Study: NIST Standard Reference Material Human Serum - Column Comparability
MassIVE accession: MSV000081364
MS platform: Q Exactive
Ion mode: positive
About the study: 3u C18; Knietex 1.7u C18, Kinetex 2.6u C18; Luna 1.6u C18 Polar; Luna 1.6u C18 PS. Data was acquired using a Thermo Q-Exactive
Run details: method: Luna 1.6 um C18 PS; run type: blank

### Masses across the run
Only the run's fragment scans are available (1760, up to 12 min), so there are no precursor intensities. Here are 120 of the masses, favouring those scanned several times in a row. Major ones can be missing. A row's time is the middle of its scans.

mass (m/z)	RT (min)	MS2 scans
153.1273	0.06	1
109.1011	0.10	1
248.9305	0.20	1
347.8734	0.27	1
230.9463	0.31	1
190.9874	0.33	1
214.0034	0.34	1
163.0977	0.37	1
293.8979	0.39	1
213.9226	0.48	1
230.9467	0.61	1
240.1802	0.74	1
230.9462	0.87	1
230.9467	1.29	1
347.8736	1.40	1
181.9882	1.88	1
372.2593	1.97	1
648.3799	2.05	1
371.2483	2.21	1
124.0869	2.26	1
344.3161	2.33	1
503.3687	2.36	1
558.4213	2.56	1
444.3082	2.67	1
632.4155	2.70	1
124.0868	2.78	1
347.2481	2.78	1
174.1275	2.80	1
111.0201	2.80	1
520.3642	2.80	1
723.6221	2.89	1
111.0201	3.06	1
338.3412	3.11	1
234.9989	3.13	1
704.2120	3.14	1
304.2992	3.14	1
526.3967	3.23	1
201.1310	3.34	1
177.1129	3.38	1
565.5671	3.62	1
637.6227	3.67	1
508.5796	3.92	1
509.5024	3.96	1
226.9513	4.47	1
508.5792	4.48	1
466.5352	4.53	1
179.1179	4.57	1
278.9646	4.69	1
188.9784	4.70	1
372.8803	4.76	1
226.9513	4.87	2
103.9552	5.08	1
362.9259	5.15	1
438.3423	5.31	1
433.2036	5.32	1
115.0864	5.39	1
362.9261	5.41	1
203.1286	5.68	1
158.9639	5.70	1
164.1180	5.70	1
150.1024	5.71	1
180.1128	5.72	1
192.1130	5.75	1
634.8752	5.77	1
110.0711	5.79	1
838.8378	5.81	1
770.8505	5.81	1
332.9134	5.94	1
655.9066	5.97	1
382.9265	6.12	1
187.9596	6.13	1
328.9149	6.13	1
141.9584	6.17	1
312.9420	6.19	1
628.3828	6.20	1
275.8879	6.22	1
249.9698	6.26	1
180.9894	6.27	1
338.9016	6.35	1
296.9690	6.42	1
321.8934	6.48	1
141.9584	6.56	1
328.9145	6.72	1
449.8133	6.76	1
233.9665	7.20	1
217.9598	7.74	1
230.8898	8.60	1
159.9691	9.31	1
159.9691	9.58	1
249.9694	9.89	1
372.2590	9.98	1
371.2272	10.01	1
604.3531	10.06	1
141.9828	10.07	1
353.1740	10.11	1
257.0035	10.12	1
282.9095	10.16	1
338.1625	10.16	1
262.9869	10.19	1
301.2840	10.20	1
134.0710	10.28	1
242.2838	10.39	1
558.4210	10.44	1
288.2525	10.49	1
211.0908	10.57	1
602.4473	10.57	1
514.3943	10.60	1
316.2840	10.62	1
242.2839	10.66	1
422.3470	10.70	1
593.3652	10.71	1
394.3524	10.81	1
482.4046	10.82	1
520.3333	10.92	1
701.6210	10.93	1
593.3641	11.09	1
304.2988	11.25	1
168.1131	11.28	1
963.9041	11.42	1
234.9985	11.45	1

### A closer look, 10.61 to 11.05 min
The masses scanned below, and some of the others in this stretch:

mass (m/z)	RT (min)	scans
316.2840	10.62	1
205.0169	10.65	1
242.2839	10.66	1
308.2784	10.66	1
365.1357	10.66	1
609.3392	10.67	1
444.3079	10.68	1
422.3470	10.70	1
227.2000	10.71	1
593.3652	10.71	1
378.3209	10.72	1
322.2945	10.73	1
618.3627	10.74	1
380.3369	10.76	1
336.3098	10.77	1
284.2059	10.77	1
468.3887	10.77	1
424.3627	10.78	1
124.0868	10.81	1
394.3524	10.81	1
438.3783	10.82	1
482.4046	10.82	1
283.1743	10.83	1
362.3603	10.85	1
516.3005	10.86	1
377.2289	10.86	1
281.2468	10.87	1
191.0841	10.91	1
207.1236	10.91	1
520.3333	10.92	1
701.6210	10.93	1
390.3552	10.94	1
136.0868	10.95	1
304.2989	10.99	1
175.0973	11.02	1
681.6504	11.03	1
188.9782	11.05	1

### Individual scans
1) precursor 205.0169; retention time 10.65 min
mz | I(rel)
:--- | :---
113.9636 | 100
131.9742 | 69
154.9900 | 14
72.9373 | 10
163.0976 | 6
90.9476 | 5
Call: Reads as inorganic or metal-containing ion.

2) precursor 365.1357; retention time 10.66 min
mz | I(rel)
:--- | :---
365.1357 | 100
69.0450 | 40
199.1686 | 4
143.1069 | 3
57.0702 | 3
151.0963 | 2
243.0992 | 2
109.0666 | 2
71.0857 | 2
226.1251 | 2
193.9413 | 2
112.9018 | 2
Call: Tentative composition C20H22NaO5+. This ion alone may not settle the call.

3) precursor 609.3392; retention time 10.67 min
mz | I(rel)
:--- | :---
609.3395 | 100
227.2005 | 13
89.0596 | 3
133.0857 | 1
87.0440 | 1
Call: [M+Na]+ of C34H50O8, probably Cc1cc(CCC(=O)OCCOCCOCCOC(=O)CCc2cc(C)c(O)c(C(C)(C)C)c2)cc(C(C)(C)C)c1O. This ion alone may not settle the call.

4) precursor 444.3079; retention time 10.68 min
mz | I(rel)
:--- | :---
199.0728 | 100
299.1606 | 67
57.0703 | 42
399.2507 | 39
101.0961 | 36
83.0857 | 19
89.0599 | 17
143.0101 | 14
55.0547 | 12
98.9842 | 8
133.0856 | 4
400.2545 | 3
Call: Precursor loses C2H7N to 399.2507. Likely formula C20H43O7P ([M+NH4]+, ion C20H47NO7P+). Class: Organic phosphoric acids and derivatives.

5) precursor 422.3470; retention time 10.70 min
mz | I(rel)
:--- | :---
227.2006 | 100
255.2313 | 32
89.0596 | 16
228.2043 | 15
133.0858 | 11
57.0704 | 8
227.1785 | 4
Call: Tentative composition C22H48NO6+.
Chance of each structure for C22H44O6 [M+NH4]+: 2-[2-[2-(2-hydroxyethoxy)ethoxy]ethoxy]ethyl tetradecanoate, CCCCCCCCCCCCCC(=O)OCCOCCOCCOCCO, p=0.24 | CCOCCOCCOCCOCCCC(=O)OCCCCCCCC(C)C, p=0.04 | decyl 4-[2-[2-(2-ethoxyethoxy)ethoxy]ethoxy]butanoate, CCCCCCCCCCOC(=O)CCCOCCOCCOCCOCC, p=0.04 | 2-[2-[2-(2-ethoxyethoxy)ethoxy]ethoxy]ethyl dodecanoate, CCCCCCCCCCCC(=O)OCCOCCOCCOCCOCC, p=0.04 | something else, p=0.64

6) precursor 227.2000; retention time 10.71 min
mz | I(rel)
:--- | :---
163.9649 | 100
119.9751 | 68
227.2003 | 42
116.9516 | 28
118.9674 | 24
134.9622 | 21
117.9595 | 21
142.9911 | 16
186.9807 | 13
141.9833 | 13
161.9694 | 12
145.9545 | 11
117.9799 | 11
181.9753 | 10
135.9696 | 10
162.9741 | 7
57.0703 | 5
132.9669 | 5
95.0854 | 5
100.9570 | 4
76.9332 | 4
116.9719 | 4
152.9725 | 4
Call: Tentative composition C14H27O2+. This spectrum alone may not be enough to confirm it. Much of the strong signal is not assigned to this ion.

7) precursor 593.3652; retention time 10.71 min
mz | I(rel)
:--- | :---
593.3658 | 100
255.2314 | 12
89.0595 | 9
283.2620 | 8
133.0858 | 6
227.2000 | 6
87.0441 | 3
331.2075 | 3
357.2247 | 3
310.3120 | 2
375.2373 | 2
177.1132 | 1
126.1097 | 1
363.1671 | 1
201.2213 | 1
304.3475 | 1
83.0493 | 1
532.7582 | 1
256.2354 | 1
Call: No formula scored well. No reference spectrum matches.

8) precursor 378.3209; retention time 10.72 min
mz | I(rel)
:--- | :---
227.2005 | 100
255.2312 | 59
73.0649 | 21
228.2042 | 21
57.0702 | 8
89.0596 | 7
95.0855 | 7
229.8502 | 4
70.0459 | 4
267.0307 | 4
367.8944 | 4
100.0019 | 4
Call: Likely formula C20H40O5 ([M+NH4]+, ion C20H44NO5+). Much of the strong signal is not assigned to this ion.

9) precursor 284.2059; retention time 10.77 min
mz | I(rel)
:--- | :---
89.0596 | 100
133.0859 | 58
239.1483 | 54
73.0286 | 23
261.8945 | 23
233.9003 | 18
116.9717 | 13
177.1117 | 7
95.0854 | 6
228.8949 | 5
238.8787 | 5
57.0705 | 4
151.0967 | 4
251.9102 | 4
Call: Precursor loses C2H7N to 239.1483. Likely formula C12H26O6 ([M+NH4]+, ion C12H30NO6+). Class: Organooxygen compounds.
Chance of each structure for C12H26O6 [M+NH4]+: 3,6,9,12,15-Pentaoxaheptadecan-1-ol, CCOCCOCCOCCOCCOCCO, p=0.32 | something else, p=0.68

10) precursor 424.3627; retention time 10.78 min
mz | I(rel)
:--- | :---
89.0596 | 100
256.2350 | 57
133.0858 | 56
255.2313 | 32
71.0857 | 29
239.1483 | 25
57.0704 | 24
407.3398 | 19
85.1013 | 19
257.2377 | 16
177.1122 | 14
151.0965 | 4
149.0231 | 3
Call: Tentatively Laureth-5, CCCCCCCCCCCCOCCOCCOCCOCCOCCO or a related isomer (C22H46O6, [M+NH4]+). Class: Organooxygen compounds.

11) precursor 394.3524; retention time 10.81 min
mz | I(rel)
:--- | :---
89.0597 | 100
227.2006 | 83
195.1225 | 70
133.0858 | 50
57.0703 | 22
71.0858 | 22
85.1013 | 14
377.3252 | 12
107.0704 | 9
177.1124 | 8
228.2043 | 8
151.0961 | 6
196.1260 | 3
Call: Precursor loses NH3 to 377.3252. Tentatively 2-[2-[2-(2-tridecoxyethoxy)ethoxy]ethoxy]ethanol, CCCCCCCCCCCCCOCCOCCOCCOCCO or a related isomer (C21H44O5, [M+NH4]+). Class: Organooxygen compounds.
Chance of each structure for C21H44O5 [M+NH4]+: 2-[2-[2-(2-tridecoxyethoxy)ethoxy]ethoxy]ethanol, CCCCCCCCCCCCCOCCOCCOCCOCCO, p=0.33 | something else, p=0.67

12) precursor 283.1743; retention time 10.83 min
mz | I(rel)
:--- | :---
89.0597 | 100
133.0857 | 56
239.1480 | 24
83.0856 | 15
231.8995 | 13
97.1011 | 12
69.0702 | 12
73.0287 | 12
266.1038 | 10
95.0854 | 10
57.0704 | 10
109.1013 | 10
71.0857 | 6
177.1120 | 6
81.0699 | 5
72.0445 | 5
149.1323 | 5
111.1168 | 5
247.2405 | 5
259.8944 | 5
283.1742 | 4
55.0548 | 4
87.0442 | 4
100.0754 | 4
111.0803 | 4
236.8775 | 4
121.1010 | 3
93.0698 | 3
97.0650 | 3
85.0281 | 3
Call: [M+H]+ of C12H26O7, probably Hexaethylene glycol, OCCOCCOCCOCCOCCOCCO.
Chance of each structure for C12H26O7 [M+H]+: Hexaethylene glycol, OCCOCCOCCOCCOCCOCCO, p=0.77 | something else, p=0.23

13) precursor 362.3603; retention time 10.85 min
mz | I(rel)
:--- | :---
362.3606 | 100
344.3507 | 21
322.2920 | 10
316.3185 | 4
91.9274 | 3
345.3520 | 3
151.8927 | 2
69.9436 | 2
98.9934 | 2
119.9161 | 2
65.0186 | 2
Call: Precursor loses H2O to 344.3507, C2H6O to 316.3185. No formula scored well. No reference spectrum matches.

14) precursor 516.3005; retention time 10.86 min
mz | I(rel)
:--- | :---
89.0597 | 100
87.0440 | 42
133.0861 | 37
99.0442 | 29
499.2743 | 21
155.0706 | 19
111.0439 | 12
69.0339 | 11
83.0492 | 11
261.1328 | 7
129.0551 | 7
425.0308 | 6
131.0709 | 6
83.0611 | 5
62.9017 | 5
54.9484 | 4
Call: Precursor loses NH3 to 499.2743. Tentative composition C22H46NO12+.
Chance of each structure for C22H42O12 [M+NH4]+: OCCOCCOCCOCCOC1COC2C(OCCOCCOCCOCCO)COC12, p=0.14 | O=C(CCCCC(=O)OCCOCCOCCOCCO)OCCOCCOCCOCCO, p=0.06 | OCCOCCOCCOCCOCCOC1COC2C(OCCOCCOCCO)COC12 (in silico), p=0.03 | something else, p=0.77

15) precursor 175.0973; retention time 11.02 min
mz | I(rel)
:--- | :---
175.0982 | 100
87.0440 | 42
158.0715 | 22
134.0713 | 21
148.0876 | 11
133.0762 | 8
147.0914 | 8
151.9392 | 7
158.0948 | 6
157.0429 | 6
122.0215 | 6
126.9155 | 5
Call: Precursor loses NH3 to 158.0715, HCN to 148.0876. Tentative composition C9H11N4+.

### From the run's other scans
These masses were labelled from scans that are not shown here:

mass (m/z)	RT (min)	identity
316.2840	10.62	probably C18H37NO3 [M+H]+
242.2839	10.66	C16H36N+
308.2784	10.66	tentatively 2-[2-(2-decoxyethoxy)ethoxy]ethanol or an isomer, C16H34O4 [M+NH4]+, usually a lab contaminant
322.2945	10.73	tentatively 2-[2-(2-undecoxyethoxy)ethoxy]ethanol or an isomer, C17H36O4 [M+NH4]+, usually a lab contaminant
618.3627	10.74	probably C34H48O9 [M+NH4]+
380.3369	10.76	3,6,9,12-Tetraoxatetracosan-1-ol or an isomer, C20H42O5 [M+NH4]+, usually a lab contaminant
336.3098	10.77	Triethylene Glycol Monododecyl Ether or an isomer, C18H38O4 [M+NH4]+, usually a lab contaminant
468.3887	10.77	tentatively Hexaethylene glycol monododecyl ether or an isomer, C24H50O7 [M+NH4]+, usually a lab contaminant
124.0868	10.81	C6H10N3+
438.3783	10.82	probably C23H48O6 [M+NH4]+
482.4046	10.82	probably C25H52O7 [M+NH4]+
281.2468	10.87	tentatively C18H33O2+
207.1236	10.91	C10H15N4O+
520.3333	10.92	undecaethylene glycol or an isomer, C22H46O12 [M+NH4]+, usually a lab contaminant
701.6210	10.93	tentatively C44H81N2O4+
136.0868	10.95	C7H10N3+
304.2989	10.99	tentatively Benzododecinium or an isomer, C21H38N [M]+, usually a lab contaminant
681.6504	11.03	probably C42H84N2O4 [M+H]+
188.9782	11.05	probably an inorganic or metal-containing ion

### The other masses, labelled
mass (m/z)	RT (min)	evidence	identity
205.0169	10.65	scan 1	probably an inorganic or metal-containing ion
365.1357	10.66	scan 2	tentatively C20H22NaO5+
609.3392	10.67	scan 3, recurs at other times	likely Cc1cc(CCC(=O)OCCOCCOCCOC(=O)CCc2cc(C)c(O)c(C(C)(C)C)c2)cc(C(C)(C)C)c1O, C34H50O8 [M+Na]+, usually a lab contaminant (perhaps background, or a peak's tail)
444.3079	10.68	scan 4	probably C20H43O7P [M+NH4]+
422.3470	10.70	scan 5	tentatively C22H48NO6+
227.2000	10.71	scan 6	tentatively C14H27O2+ (the spectrum may be mixed)
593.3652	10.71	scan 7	unknown
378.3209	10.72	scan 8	probably C20H40O5 [M+NH4]+ (the spectrum may be mixed)
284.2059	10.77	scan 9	probably C12H26O6 [M+NH4]+
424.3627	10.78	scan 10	tentatively Laureth-5 or an isomer, C22H46O6 [M+NH4]+, usually a lab contaminant
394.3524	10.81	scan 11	tentatively 2-[2-[2-(2-tridecoxyethoxy)ethoxy]ethoxy]ethanol or an isomer, C21H44O5 [M+NH4]+, usually a lab contaminant
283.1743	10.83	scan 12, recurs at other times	likely Hexaethylene glycol, C12H26O7 [M+H]+, usually a lab contaminant (perhaps background, or a peak's tail)
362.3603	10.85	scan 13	unknown
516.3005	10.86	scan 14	tentatively C22H46NO12+
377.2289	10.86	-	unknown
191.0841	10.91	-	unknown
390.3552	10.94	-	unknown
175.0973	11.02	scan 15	tentatively C9H11N4+